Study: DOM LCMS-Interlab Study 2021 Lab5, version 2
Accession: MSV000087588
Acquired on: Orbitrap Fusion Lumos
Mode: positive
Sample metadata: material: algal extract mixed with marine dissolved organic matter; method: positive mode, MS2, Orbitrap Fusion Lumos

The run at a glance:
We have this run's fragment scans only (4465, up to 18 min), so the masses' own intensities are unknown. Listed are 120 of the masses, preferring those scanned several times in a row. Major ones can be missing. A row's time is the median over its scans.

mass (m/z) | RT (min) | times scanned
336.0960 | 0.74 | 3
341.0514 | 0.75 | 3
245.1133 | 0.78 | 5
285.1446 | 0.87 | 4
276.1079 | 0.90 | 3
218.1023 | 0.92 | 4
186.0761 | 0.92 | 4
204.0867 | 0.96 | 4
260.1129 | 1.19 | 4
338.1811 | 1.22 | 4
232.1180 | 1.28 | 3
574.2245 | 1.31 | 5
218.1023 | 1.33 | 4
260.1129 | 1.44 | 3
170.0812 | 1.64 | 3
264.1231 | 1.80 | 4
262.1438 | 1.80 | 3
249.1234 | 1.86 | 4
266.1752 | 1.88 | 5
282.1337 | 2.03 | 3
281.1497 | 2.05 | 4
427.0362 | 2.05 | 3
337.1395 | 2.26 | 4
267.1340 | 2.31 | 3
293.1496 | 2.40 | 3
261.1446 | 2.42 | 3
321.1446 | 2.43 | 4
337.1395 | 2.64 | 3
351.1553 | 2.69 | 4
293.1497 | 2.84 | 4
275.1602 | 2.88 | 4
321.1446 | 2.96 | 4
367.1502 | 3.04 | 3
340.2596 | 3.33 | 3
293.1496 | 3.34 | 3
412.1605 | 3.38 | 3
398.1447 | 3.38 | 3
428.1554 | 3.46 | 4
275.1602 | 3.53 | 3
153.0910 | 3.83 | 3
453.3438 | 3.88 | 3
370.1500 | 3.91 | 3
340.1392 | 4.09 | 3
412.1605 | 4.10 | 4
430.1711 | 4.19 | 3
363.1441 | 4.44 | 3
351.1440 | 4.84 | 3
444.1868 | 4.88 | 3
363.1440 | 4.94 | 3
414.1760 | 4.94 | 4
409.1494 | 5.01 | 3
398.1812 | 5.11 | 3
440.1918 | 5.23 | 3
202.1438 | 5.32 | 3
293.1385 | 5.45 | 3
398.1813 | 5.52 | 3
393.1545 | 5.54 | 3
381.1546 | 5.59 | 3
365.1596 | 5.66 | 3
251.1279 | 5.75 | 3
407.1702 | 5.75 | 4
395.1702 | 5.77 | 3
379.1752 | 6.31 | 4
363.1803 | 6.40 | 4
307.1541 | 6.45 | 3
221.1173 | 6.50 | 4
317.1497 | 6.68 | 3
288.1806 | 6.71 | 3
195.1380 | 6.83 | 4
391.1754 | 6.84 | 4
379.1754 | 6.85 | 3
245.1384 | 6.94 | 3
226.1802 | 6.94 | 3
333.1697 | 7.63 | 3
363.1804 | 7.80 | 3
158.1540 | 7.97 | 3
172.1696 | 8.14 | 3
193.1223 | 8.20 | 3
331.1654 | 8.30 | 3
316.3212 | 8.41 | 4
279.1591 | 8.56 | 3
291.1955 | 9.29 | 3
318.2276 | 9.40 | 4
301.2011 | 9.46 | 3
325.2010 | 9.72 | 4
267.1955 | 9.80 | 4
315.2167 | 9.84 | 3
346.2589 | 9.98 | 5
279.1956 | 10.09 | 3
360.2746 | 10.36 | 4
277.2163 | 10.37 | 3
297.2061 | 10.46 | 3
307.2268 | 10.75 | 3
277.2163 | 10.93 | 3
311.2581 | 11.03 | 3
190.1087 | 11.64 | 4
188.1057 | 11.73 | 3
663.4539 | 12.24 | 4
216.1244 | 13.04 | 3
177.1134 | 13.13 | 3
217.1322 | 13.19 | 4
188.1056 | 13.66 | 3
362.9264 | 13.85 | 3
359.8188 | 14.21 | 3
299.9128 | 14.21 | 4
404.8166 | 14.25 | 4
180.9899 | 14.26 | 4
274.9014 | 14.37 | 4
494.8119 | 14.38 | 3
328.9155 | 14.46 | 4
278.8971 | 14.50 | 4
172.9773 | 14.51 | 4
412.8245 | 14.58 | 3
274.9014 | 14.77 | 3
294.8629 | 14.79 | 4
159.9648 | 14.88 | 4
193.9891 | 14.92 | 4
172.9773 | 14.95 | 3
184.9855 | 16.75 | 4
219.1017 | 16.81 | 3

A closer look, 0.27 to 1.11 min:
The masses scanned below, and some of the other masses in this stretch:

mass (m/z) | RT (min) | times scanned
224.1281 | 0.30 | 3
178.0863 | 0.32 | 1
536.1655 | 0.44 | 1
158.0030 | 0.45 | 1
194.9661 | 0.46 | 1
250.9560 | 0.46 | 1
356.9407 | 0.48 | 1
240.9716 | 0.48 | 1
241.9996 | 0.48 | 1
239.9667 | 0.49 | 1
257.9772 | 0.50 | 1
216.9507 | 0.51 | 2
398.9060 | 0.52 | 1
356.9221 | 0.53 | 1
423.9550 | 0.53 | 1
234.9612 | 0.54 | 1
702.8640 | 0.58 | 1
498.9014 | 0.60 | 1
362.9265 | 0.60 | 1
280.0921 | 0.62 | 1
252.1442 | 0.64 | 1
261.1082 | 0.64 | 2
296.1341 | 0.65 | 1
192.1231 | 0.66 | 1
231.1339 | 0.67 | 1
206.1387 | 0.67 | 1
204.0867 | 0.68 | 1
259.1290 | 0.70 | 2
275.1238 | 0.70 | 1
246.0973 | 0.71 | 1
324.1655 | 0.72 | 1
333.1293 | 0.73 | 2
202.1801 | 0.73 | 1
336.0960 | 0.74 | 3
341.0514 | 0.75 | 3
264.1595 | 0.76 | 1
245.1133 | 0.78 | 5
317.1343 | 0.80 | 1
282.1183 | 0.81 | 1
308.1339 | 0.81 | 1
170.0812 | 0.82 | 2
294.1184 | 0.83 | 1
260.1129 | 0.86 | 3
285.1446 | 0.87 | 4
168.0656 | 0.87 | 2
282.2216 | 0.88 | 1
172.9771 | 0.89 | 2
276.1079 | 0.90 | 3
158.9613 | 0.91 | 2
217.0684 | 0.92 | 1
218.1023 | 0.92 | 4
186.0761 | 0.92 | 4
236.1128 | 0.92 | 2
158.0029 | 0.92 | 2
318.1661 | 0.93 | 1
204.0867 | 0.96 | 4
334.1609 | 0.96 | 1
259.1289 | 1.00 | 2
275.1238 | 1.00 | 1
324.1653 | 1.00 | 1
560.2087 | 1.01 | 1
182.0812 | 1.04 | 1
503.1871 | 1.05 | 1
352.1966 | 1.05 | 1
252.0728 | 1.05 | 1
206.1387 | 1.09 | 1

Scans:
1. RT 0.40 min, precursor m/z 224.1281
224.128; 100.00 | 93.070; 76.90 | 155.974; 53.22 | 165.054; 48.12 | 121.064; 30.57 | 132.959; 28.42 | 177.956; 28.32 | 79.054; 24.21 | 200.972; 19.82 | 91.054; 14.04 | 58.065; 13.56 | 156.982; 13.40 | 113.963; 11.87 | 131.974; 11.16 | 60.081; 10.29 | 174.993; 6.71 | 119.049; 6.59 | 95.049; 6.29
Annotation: Ion formula C12H18NO3+; adduct and structure open. (p = 1.00).
Fragment ions:
  58.065 C3H8N+
  60.081 C3H10N+
  79.054 C6H7+
  91.054 C7H7+
  93.070 C7H9+
  95.049 C6H7O+
  119.049 C8H7O+
  121.064 C8H9O+
  165.054 C9H9O3+
  224.128 C12H18NO3+ precursor

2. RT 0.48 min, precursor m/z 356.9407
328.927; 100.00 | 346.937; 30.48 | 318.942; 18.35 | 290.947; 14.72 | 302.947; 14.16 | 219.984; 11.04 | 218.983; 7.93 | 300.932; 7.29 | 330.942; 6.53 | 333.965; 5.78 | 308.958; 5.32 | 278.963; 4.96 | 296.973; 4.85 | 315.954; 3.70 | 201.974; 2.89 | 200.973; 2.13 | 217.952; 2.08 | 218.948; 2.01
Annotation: Reads as inorganic or metal-containing ion. (p = 0.80)

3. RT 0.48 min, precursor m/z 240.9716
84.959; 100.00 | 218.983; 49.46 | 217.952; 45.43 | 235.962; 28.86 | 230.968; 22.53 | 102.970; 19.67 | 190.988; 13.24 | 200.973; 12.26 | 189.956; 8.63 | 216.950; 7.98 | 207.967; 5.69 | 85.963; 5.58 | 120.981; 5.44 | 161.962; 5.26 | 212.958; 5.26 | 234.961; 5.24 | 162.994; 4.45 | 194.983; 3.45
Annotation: Reads as inorganic or metal-containing ion. (p = 0.80)

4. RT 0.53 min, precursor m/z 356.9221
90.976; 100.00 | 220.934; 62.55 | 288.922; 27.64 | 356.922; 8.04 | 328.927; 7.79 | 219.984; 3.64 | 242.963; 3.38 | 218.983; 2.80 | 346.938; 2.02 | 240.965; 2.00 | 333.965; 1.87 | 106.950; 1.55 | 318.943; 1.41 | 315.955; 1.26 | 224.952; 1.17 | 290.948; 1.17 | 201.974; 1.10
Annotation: Reads as inorganic or metal-containing ion. (p = 0.80)

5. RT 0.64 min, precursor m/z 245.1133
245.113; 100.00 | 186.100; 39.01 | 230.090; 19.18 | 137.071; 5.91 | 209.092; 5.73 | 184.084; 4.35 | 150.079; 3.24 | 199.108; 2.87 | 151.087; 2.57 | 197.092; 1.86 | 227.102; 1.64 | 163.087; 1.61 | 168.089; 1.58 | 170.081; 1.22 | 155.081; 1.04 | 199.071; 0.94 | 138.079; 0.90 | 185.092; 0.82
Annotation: Ion formula C10H17N2O5+; adduct and structure open. (p = 1.00). Likely class: Carboxylic acids and derivatives.
Fragment ions:
  137.071 C7H9N2O+
  151.087 C8H11N2O+
  163.087 C9H11N2O+
  184.084 C8H12N2O3+•
  197.092 C9H13N2O3+
  199.108 C9H15N2O3+
  209.092 C10H13N2O3+
  227.102 C10H15N2O4+
  230.090 C9H14N2O5+•
  245.113 C10H17N2O5+ precursor

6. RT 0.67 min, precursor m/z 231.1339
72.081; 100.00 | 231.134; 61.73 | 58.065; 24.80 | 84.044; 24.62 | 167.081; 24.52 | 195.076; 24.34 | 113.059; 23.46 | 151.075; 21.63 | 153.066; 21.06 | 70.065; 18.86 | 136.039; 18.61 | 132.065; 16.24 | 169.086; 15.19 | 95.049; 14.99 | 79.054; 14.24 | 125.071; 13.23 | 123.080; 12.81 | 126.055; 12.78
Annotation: Ion C10H19N2O4+, likely [M+H]+ of C10H18N2O4; structure open. (p = 0.88). Likely class: Carboxylic acids and derivatives.
Fragment ions:
  58.065 C3H8N+
  70.065 C4H8N+
  72.081 C4H10N+
  79.054 C6H7+
  84.044 C4H6NO+
  95.049 C6H7O+
  113.059 C6H9O2+
  123.080 C8H11O+
  125.071 C6H9N2O+
  126.055 C6H8NO2+
  132.065 C5H10NO3+
  136.039 C7H6NO2+
  151.075 C9H11O2+
  153.066 C7H9N2O2+
  167.081 C8H11N2O2+
  169.086 C9H13O3+
  231.134 C10H19N2O4+ precursor

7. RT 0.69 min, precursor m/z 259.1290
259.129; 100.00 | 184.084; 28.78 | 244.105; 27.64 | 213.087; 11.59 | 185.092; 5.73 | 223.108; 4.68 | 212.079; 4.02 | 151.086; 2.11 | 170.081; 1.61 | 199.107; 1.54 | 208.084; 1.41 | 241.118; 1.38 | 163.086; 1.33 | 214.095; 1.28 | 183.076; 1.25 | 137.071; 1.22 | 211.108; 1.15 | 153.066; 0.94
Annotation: Ion formula C11H19N2O5+; adduct and structure open. (p = 1.00).
Fragment ions:
  137.071 C7H9N2O+
  151.086 C8H11N2O+
  163.086 C9H11N2O+
  170.081 C8H12NO3+
  183.076 C8H11N2O3+
  184.084 C8H12N2O3+•
  185.092 C8H13N2O3+
  199.107 C9H15N2O3+
  211.108 C10H15N2O3+
  212.079 C9H12N2O4+•
  213.087 C9H13N2O4+
  223.108 C11H15N2O3+
  241.118 C11H17N2O4+
  244.105 C10H16N2O5+•
  259.129 C11H19N2O5+ precursor

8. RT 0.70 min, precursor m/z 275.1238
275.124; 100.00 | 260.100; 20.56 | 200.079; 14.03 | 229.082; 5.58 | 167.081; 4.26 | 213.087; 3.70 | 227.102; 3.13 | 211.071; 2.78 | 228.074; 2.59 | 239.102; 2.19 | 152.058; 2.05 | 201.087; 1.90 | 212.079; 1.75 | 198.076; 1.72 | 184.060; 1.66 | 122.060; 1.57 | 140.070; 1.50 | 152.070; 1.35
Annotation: Ion C11H19N2O6+, likely [M+H]+ of C11H18N2O6; structure open. (p = 0.99).
Fragment ions:
  122.060 C7H8NO+
  140.070 C7H10NO2+
  152.070 C8H10NO2+
  167.081 C8H11N2O2+
  184.060 C8H10NO4+
  198.076 C9H12NO4+
  200.079 C8H12N2O4+•
  201.087 C8H13N2O4+
  211.071 C9H11N2O4+
  213.087 C9H13N2O4+
  227.102 C10H15N2O4+
  228.074 C9H12N2O5+•
  229.082 C9H13N2O5+
  239.102 C11H15N2O4+
  260.100 C10H16N2O6+•
  275.124 C11H19N2O6+ precursor

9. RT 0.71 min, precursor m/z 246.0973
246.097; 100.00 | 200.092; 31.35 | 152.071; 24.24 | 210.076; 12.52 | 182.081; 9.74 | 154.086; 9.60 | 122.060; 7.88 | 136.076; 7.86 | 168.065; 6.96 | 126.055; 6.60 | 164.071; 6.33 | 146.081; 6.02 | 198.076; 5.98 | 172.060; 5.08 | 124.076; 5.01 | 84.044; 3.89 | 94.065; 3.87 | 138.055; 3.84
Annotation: Ion formula C10H16NO6+; adduct and structure open. (p = 1.00). Likely class: Carboxylic acids and derivatives.
Fragment ions:
  84.044 C4H6NO+
  94.065 C6H8N+
  122.060 C7H8NO+
  124.076 C7H10NO+
  126.055 C6H8NO2+
  136.076 C8H10NO+
  138.055 C7H8NO2+
  146.081 C6H12NO3+
  152.071 C8H10NO2+
  154.086 C8H12NO2+
  164.071 C9H10NO2+
  168.065 C8H10NO3+
  172.060 C7H10NO4+
  182.081 C9H12NO3+
  198.076 C9H12NO4+
  200.092 C9H14NO4+
  210.076 C10H12NO4+
  246.097 C10H16NO6+ precursor

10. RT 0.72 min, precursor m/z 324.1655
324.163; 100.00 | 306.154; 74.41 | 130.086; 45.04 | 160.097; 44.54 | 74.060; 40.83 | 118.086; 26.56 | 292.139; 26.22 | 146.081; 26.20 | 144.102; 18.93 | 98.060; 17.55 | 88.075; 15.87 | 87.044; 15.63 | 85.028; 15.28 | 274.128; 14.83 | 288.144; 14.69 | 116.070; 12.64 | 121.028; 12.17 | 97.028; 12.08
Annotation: Ion formula C13H26NO8+; adduct and structure open. (p = 1.00).
Fragment ions:
  74.060 C3H8NO+
  85.028 C4H5O2+
  87.044 C4H7O2+
  88.075 C4H10NO+
  97.028 C5H5O2+
  98.060 C5H8NO+
  116.070 C5H10NO2+
  118.086 C5H12NO2+
  121.028 C7H5O2+
  130.086 C6H12NO2+
  144.102 C7H14NO2+
  146.081 C6H12NO3+
  160.097 C7H14NO3+
  274.128 C12H20NO6+
  288.144 C13H22NO6+
  292.139 C12H22NO7+
  306.154 C13H24NO7+
  324.163 C13H26NO8+ precursor

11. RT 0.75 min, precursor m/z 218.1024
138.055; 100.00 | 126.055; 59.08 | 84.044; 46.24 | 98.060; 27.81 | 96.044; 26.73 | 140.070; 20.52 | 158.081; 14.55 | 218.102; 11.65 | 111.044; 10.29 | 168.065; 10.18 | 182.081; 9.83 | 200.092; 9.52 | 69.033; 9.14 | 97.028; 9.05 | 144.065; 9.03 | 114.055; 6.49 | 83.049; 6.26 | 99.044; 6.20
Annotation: Ion formula C9H16NO5+; adduct and structure open. May be an in-source fragment. (p = 1.00).
Fragment ions:
  69.033 C4H5O+
  83.049 C5H7O+
  84.044 C4H6NO+
  96.044 C5H6NO+
  97.028 C5H5O2+
  98.060 C5H8NO+
  99.044 C5H7O2+
  111.044 C6H7O2+
  114.055 C5H8NO2+
  126.055 C6H8NO2+
  138.055 C7H8NO2+
  140.070 C7H10NO2+
  144.065 C6H10NO3+
  158.081 C7H12NO3+
  168.065 C8H10NO3+
  182.081 C9H12NO3+
  200.092 C9H14NO4+
  218.102 C9H16NO5+ precursor

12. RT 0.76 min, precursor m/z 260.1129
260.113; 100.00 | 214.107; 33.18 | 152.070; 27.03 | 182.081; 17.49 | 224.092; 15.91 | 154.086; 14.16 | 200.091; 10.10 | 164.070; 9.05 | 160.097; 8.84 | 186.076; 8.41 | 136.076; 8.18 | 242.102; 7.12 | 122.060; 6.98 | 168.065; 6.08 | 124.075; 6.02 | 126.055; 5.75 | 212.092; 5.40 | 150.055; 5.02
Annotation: Ion C11H18NO6+, likely [M+H]+ of C11H17NO6; structure open. (p = 0.97). Likely class: Carboxylic acids and derivatives.
Fragment ions:
  122.060 C7H8NO+
  124.075 C7H10NO+
  126.055 C6H8NO2+
  136.076 C8H10NO+
  150.055 C8H8NO2+
  152.070 C8H10NO2+
  154.086 C8H12NO2+
  160.097 C7H14NO3+
  164.070 C9H10NO2+
  168.065 C8H10NO3+
  182.081 C9H12NO3+
  186.076 C8H12NO4+
  200.091 C9H14NO4+
  212.092 C10H14NO4+
  214.107 C10H16NO4+
  224.092 C11H14NO4+
  242.102 C11H16NO5+
  260.113 C11H18NO6+ precursor

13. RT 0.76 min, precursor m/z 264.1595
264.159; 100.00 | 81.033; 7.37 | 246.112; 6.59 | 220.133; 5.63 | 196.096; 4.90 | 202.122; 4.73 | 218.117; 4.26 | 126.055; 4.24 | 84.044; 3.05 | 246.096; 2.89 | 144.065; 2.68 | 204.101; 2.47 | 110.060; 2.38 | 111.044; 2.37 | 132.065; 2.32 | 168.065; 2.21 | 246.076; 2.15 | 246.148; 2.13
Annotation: Ion formula C15H22NO3+; adduct and structure open. (p = 0.98).
Fragment ions:
  81.033 C5H5O+
  84.044 C4H6NO+
  110.060 C6H8NO+
  111.044 C6H7O2+
  126.055 C6H8NO2+
  132.065 C5H10NO3+
  144.065 C6H10NO3+
  168.065 C8H10NO3+
  196.096 C10H14NO3+
  202.122 C13H16NO+
  204.101 C12H14NO2+
  218.117 C13H16NO2+
  220.133 C13H18NO2+
  246.148 C15H20NO2+
  264.159 C15H22NO3+ precursor

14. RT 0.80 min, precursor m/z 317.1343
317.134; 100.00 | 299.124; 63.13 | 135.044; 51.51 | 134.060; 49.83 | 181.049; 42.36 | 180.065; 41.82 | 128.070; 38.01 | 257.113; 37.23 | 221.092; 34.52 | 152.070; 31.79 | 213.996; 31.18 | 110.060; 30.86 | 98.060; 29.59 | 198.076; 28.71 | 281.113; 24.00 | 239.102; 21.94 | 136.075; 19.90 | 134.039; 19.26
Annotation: Ion formula C13H21N2O7+; adduct and structure open. (p = 1.00).
Fragment ions:
  98.060 C5H8NO+
  110.060 C6H8NO+
  128.070 C6H10NO2+
  134.060 C8H8NO+
  135.044 C8H7O2+
  136.075 C8H10NO+
  152.070 C8H10NO2+
  180.065 C9H10NO3+
  181.049 C9H9O4+
  198.076 C9H12NO4+
  221.092 C11H13N2O3+
  239.102 C11H15N2O4+
  257.113 C11H17N2O5+
  281.113 C13H17N2O5+
  299.124 C13H19N2O6+
  317.134 C13H21N2O7+ precursor

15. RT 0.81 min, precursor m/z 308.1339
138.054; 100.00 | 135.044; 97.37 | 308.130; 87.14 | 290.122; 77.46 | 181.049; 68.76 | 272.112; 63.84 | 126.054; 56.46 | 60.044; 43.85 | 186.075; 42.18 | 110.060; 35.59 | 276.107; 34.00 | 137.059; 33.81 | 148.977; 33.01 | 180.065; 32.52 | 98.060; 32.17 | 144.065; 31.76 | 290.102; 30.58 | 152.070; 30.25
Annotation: Ion C12H22NO8+, likely [M+H]+ of C12H21NO8; structure open. (p = 0.92). Likely class: Organooxygen compounds.
Fragment ions:
  60.044 C2H6NO+
  98.060 C5H8NO+
  110.060 C6H8NO+
  126.054 C6H8NO2+
  135.044 C8H7O2+
  137.059 C8H9O2+
  138.054 C7H8NO2+
  144.065 C6H10NO3+
  152.070 C8H10NO2+
  180.065 C9H10NO3+
  181.049 C9H9O4+
  186.075 C8H12NO4+
  272.112 C12H18NO6+
  276.107 C11H18NO7+
  290.122 C12H20NO7+
  308.130 C12H22NO8+ precursor

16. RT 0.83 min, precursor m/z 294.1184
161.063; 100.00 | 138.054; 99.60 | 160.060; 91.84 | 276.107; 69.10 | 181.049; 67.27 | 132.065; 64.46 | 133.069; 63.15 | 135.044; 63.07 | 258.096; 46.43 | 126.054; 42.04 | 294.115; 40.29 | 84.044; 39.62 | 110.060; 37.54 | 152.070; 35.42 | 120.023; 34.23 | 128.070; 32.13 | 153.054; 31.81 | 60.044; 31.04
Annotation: Ion C11H20NO8+, likely [M+H]+ of C11H19NO8; structure open. (p = 0.96).
Fragment ions:
  60.044 C2H6NO+
  84.044 C4H6NO+
  110.060 C6H8NO+
  126.054 C6H8NO2+
  128.070 C6H10NO2+
  132.065 C5H10NO3+
  135.044 C8H7O2+
  138.054 C7H8NO2+
  152.070 C8H10NO2+
  153.054 C8H9O3+
  160.060 C6H10NO4+
  181.049 C9H9O4+
  258.096 C11H16NO6+
  276.107 C11H18NO7+
  294.115 C11H20NO8+ precursor

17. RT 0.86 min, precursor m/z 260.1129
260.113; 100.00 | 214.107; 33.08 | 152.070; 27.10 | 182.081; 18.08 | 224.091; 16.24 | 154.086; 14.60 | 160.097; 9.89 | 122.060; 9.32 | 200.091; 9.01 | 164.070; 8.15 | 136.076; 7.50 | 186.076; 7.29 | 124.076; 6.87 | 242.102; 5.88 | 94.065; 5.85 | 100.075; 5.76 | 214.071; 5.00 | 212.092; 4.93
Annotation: Ion C11H18NO6+, likely [M+H]+ of C11H17NO6; structure open. (p = 0.97). Likely class: Carboxylic acids and derivatives.
Fragment ions:
  94.065 C6H8N+
  100.075 C5H10NO+
  122.060 C7H8NO+
  124.076 C7H10NO+
  136.076 C8H10NO+
  152.070 C8H10NO2+
  154.086 C8H12NO2+
  160.097 C7H14NO3+
  164.070 C9H10NO2+
  182.081 C9H12NO3+
  186.076 C8H12NO4+
  200.091 C9H14NO4+
  212.092 C10H14NO4+
  214.071 C9H12NO5+
  214.107 C10H16NO4+
  224.091 C11H14NO4+
  242.102 C11H16NO5+
  260.113 C11H18NO6+ precursor

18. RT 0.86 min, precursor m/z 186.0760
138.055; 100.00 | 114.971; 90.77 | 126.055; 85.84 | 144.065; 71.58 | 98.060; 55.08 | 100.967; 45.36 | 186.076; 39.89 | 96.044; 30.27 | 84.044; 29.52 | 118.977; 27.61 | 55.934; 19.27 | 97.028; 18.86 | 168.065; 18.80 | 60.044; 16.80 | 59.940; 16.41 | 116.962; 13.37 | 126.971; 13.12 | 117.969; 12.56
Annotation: Ion formula C8H12NO4+; adduct and structure open. May be an in-source fragment. (p = 0.99).
Fragment ions:
  60.044 C2H6NO+
  84.044 C4H6NO+
  96.044 C5H6NO+
  97.028 C5H5O2+
  98.060 C5H8NO+
  126.055 C6H8NO2+
  138.055 C7H8NO2+
  144.065 C6H10NO3+
  168.065 C8H10NO3+
  186.076 C8H12NO4+ precursor

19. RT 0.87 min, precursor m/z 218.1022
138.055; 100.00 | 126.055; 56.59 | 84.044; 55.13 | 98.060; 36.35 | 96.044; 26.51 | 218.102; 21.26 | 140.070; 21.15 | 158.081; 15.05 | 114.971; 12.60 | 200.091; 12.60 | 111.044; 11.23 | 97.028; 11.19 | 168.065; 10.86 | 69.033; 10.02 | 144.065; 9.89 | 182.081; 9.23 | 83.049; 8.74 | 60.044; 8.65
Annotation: Ion formula C9H16NO5+; adduct and structure open. May be an in-source fragment. (p = 1.00).
Fragment ions:
  60.044 C2H6NO+
  69.033 C4H5O+
  83.049 C5H7O+
  84.044 C4H6NO+
  96.044 C5H6NO+
  97.028 C5H5O2+
  98.060 C5H8NO+
  111.044 C6H7O2+
  126.055 C6H8NO2+
  138.055 C7H8NO2+
  140.070 C7H10NO2+
  144.065 C6H10NO3+
  158.081 C7H12NO3+
  168.065 C8H10NO3+
  182.081 C9H12NO3+
  200.091 C9H14NO4+
  218.102 C9H16NO5+ precursor

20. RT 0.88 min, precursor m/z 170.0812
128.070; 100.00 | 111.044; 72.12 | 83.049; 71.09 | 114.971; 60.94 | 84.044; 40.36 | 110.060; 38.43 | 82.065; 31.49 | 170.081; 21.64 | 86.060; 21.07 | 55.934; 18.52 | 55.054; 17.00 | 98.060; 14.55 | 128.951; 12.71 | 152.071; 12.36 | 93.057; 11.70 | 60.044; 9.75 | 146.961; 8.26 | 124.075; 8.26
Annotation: Ion formula C8H12NO3+; adduct and structure open. (p = 1.00).
Fragment ions:
  55.054 C4H7+
  60.044 C2H6NO+
  82.065 C5H8N+
  83.049 C5H7O+
  84.044 C4H6NO+
  86.060 C4H8NO+
  93.057 C6H7N+•
  98.060 C5H8NO+
  110.060 C6H8NO+
  111.044 C6H7O2+
  124.075 C7H10NO+
  128.070 C6H10NO2+
  152.071 C8H10NO2+
  170.081 C8H12NO3+ precursor

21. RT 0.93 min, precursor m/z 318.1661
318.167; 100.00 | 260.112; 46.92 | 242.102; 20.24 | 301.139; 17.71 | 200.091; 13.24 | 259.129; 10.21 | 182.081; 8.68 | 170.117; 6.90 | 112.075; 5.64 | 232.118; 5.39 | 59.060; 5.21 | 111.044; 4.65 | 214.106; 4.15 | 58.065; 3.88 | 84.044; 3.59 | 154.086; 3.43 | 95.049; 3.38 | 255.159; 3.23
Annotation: Tentative composition C13H24N3O6+. (p = 0.79).
Fragment ions:
  58.065 C3H8N+
  59.060 C2H7N2+
  84.044 C4H6NO+
  95.049 C6H7O+
  111.044 C6H7O2+
  112.075 C6H10NO+
  154.086 C8H12NO2+
  170.117 C9H16NO2+
  182.081 C9H12NO3+
  200.091 C9H14NO4+
  214.106 C10H16NO4+
  232.118 C10H18NO5+
  242.102 C11H16NO5+
  259.129 C11H19N2O5+
  260.112 C11H18NO6+
  301.139 C13H21N2O6+
  318.167 C13H24N3O6+ precursor

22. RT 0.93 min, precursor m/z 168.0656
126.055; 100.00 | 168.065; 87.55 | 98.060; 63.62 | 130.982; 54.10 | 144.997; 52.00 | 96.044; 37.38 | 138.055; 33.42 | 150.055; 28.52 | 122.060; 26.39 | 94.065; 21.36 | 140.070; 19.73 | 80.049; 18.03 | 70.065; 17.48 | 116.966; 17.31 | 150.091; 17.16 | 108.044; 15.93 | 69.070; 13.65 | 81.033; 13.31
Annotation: Ion formula C8H10NO3+; adduct and structure open. (p = 1.00).
Fragment ions:
  69.070 C5H9+
  70.065 C4H8N+
  80.049 C5H6N+
  81.033 C5H5O+
  94.065 C6H8N+
  96.044 C5H6NO+
  98.060 C5H8NO+
  108.044 C6H6NO+
  122.060 C7H8NO+
  126.055 C6H8NO2+
  138.055 C7H8NO2+
  140.070 C7H10NO2+
  150.055 C8H8NO2+
  168.065 C8H10NO3+ precursor

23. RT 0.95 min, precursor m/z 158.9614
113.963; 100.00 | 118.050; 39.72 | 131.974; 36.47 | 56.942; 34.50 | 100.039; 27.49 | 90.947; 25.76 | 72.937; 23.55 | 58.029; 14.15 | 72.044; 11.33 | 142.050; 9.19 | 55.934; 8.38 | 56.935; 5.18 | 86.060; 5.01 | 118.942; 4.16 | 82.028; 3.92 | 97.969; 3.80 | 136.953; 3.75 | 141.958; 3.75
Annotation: Reads as salt cluster ion. (p = 0.80)

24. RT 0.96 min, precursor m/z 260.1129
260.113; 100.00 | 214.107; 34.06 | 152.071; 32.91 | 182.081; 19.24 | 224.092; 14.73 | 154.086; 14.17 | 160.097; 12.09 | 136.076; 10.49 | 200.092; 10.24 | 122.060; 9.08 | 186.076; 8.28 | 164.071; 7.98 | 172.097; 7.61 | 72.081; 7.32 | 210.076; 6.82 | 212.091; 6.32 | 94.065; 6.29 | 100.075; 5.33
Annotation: Ion formula C11H18NO6+; adduct and structure open. (p = 1.00). Likely class: Carboxylic acids and derivatives.
Fragment ions:
  72.081 C4H10N+
  94.065 C6H8N+
  100.075 C5H10NO+
  122.060 C7H8NO+
  136.076 C8H10NO+
  152.071 C8H10NO2+
  154.086 C8H12NO2+
  160.097 C7H14NO3+
  164.071 C9H10NO2+
  172.097 C8H14NO3+
  182.081 C9H12NO3+
  186.076 C8H12NO4+
  200.092 C9H14NO4+
  210.076 C10H12NO4+
  212.091 C10H14NO4+
  214.107 C10H16NO4+
  224.092 C11H14NO4+
  260.113 C11H18NO6+ precursor

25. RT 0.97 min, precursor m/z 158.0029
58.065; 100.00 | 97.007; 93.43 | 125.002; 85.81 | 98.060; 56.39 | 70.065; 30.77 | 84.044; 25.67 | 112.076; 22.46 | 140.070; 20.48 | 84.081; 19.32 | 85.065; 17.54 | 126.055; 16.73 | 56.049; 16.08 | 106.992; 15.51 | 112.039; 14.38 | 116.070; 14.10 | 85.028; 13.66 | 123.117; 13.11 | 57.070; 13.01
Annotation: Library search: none. Formula: undetermined. Small ions: 85.028 C4H5O2+.

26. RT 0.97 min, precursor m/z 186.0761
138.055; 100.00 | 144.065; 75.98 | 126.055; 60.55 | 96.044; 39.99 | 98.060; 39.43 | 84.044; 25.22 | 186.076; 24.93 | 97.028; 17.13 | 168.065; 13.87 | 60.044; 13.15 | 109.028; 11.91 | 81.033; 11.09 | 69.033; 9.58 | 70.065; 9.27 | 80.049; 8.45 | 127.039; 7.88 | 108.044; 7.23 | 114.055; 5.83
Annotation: Ion formula C8H12NO4+; adduct and structure open. May be an in-source fragment. (p = 1.00).
Fragment ions:
  60.044 C2H6NO+
  69.033 C4H5O+
  70.065 C4H8N+
  80.049 C5H6N+
  81.033 C5H5O+
  84.044 C4H6NO+
  96.044 C5H6NO+
  97.028 C5H5O2+
  98.060 C5H8NO+
  108.044 C6H6NO+
  109.028 C6H5O2+
  114.055 C5H8NO2+
  126.055 C6H8NO2+
  127.039 C6H7O3+
  138.055 C7H8NO2+
  144.065 C6H10NO3+
  168.065 C8H10NO3+
  186.076 C8H12NO4+ precursor

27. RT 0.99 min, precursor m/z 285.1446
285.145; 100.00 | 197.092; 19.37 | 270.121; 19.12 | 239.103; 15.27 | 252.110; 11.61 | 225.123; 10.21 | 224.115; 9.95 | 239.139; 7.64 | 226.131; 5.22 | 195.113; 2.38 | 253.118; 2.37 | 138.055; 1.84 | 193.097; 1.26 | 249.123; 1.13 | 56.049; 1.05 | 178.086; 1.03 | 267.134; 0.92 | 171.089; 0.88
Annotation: Likely Palythene, CC=CNC1=C(OC)C(=NCC(=O)O)CC(O)(CO)C1 (C13H20N2O5, [M+H]+). (p = 0.76). Likely class: Carboxylic acids and derivatives.
Fragment ions:
  56.049 C3H6N+
  138.055 C7H8NO2+
  178.086 C10H12NO2+
  193.097 C10H13N2O2+
  195.113 C10H15N2O2+
  197.092 C9H13N2O3+
  224.115 C11H16N2O3+•
  225.123 C11H17N2O3+ (*N=C1CC(O)(CO)CC(NC=CC)=C1OC)
  226.131 C11H18N2O3+•
  239.103 C11H15N2O4+
  239.139 C12H19N2O3+
  249.123 C13H17N2O3+
  252.110 C12H16N2O4+•
  253.118 C12H17N2O4+
  267.134 C13H19N2O4+
  270.121 C12H18N2O5+•
  285.145 C13H21N2O5+ precursor
Structure candidates for C13H20N2O5 [M+H]+, most likely first:
  Palythene, CC=CNC1=C(OC)C(=NCC(=O)O)CC(O)(CO)C1 0.76
  other 0.24

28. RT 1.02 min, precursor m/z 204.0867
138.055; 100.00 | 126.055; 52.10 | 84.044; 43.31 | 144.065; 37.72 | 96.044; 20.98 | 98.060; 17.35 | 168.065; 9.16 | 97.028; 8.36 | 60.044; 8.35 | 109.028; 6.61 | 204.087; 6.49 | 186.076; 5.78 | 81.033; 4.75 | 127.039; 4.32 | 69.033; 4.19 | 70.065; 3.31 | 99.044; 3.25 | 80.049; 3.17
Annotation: [M+H-H2O]+, C8H15NO6, C1(O)C(O)C(CO)OC(O)C1NC(C)=O, N-acetylglucosamine [level 2] Alternative with the same formula: N-Acetyl-D-Mannosamine (CC(=O)NC(C=O)C(O)C(O)C(O)CO). Compound class: Organooxygen compounds.
Fragment ions:
  60.044 C2H6NO+
  69.033 C4H5O+
  70.065 C4H8N+
  80.049 C5H6N+
  81.033 C5H5O+
  84.044 C4H6NO+
  96.044 C5H6NO+
  97.028 C5H5O2+
  98.060 C5H8NO+
  99.044 C5H7O2+
  109.028 C6H5O2+
  126.055 C6H8NO2+
  127.039 C6H7O3+
  138.055 C7H8NO2+
  144.065 C6H10NO3+
  168.065 C8H10NO3+
  186.076 C8H12NO4+
  204.087 C8H14NO5+ precursor

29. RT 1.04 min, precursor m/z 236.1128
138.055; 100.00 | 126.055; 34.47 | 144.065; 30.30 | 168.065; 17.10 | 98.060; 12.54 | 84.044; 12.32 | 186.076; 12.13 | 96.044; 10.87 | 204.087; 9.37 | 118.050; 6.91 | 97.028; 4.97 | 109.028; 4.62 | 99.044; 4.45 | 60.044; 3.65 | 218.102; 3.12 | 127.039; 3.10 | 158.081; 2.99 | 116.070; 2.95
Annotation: [M+H]+ of C9H17NO6; probably Methyl 2-acetamido-2-deoxy-glucopyranoside, COC1OC(CO)C(O)C(O)C1NC(C)=O or a near isomer. (p = 0.77). Likely class: Organooxygen compounds.
Fragment ions:
  84.044 C4H6NO+
  96.044 C5H6NO+
  97.028 C5H5O2+
  98.060 C5H8NO+
  99.044 C5H7O2+
  109.028 C6H5O2+
  118.050 C4H8NO3+
  126.055 C6H8NO2+
  138.055 C7H8NO2+
  144.065 C6H10NO3+
  168.065 C8H10NO3+
  186.076 C8H12NO4+
  204.087 C8H14NO5+

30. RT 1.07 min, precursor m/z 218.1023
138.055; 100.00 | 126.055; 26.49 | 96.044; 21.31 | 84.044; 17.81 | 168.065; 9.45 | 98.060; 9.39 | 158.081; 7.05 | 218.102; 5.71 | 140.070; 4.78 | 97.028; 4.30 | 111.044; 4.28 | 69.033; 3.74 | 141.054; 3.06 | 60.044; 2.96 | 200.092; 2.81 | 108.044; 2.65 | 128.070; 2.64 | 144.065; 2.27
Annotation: Appears at about the same time as scan 29, and together they fit one molecule, C9H17NO6, as [M+H]+ there and [M+H-H2O]+ here. The ion is then C9H16NO5+.
Fragment ions:
  84.044 C4H6NO+
  96.044 C5H6NO+
  97.028 C5H5O2+
  98.060 C5H8NO+
  111.044 C6H7O2+
  126.055 C6H8NO2+
  138.055 C7H8NO2+
  140.070 C7H10NO2+
  158.081 C7H12NO3+
  168.065 C8H10NO3+
  218.102 C9H16NO5+ precursor

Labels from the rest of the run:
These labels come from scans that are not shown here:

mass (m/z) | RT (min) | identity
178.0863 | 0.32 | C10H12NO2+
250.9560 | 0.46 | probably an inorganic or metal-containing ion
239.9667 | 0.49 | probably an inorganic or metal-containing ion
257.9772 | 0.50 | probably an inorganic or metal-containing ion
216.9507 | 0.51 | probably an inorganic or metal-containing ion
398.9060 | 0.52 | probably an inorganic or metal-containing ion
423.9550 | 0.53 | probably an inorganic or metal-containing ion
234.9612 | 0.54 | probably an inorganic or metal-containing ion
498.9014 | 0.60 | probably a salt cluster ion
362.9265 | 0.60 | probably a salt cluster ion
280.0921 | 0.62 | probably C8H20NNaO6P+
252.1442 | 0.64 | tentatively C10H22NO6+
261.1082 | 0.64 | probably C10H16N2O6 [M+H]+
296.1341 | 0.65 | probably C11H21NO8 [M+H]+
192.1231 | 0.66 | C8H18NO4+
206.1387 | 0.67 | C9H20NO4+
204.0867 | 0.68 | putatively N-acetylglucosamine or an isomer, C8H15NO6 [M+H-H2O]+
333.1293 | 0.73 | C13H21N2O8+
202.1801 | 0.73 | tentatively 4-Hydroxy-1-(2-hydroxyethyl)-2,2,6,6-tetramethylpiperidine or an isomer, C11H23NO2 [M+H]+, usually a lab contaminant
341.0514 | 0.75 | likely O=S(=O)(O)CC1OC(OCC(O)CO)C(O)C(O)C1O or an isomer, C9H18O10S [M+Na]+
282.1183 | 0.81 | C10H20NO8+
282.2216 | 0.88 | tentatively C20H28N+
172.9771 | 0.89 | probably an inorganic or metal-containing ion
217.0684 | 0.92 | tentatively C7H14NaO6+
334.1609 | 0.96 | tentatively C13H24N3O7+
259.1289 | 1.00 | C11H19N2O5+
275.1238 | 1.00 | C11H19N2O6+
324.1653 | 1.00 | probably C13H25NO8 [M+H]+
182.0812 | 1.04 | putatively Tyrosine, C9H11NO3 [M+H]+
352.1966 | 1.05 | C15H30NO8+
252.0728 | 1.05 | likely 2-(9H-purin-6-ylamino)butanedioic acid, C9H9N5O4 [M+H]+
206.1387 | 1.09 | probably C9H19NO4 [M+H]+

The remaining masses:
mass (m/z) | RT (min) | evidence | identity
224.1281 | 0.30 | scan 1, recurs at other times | C12H18NO3+ (perhaps background, or a peak's tail)
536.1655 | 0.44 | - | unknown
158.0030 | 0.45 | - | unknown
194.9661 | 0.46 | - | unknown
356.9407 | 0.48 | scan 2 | probably an inorganic or metal-containing ion
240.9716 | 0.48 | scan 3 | probably an inorganic or metal-containing ion
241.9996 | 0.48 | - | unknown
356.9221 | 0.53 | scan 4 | probably an inorganic or metal-containing ion
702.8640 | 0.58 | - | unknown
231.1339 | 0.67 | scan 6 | probably C10H18N2O4 [M+H]+
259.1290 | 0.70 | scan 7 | C11H19N2O5+
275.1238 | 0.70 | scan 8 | probably C11H18N2O6 [M+H]+
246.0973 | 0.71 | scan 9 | C10H16NO6+
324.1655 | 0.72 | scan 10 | C13H26NO8+
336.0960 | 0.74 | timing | probably [M+NH4]+ of the molecule that gives 341.0514 (likely O=S(=O)(O)CC1OC(OCC(O)CO)C(O)C(O)C1O or an isomer)
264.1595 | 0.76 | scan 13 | C15H22NO3+
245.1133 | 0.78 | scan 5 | C10H17N2O5+
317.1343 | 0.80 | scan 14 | C13H21N2O7+
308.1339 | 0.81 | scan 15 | probably C12H21NO8 [M+H]+
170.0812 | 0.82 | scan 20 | C8H12NO3+
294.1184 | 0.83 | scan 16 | probably C11H19NO8 [M+H]+
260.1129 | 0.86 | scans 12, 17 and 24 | probably C11H17NO6 [M+H]+
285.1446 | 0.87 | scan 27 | likely Palythene, C13H20N2O5 [M+H]+
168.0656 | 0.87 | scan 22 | C8H10NO3+
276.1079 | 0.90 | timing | probably [M+H-H2O]+ of the molecule that gives 294.1184 (C11H19NO8)
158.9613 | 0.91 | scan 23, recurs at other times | probably a salt cluster ion (perhaps background, or a peak's tail)
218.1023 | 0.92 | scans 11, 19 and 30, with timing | probably [M+H-H2O]+ of the molecule that gives 236.1128 (likely Methyl 2-acetamido-2-deoxy-glucopyranoside or an isomer)
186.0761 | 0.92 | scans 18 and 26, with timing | probably [M+H-2H2O]+ of the molecule that gives 204.0867 (putatively N-acetylglucosamine or an isomer)
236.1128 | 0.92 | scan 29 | likely Methyl 2-acetamido-2-deoxy-glucopyranoside or an isomer, C9H17NO6 [M+H]+
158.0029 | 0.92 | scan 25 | unknown
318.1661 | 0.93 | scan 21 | tentatively C13H24N3O6+
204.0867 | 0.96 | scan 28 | putatively N-acetylglucosamine or an isomer, C8H15NO6 [M+H-H2O]+
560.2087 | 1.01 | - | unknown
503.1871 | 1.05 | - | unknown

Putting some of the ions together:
- At 0.75 min, 2 masses probably come from one molecule, likely O=S(=O)(O)CC1OC(OCC(O)CO)C(O)C(O)C1O or an isomer (C9H18O10S): 341.0514 [M+Na]+ and 336.0960 [M+NH4]+.
- At 0.83 min, 2 masses probably come from one molecule, C11H19NO8: 294.1184 [M+H]+ and 276.1079 [M+H-H2O]+.
- At 0.92 min, 2 masses probably come from one molecule, likely Methyl 2-acetamido-2-deoxy-glucopyranoside or an isomer (C9H17NO6): 236.1128 [M+H]+ and 218.1023 [M+H-H2O]+.
- At 0.96 min, 2 masses probably come from one molecule, putatively N-acetylglucosamine or an isomer (C8H15NO6): 204.0867 [M+H-H2O]+ and 186.0761 [M+H-2H2O]+.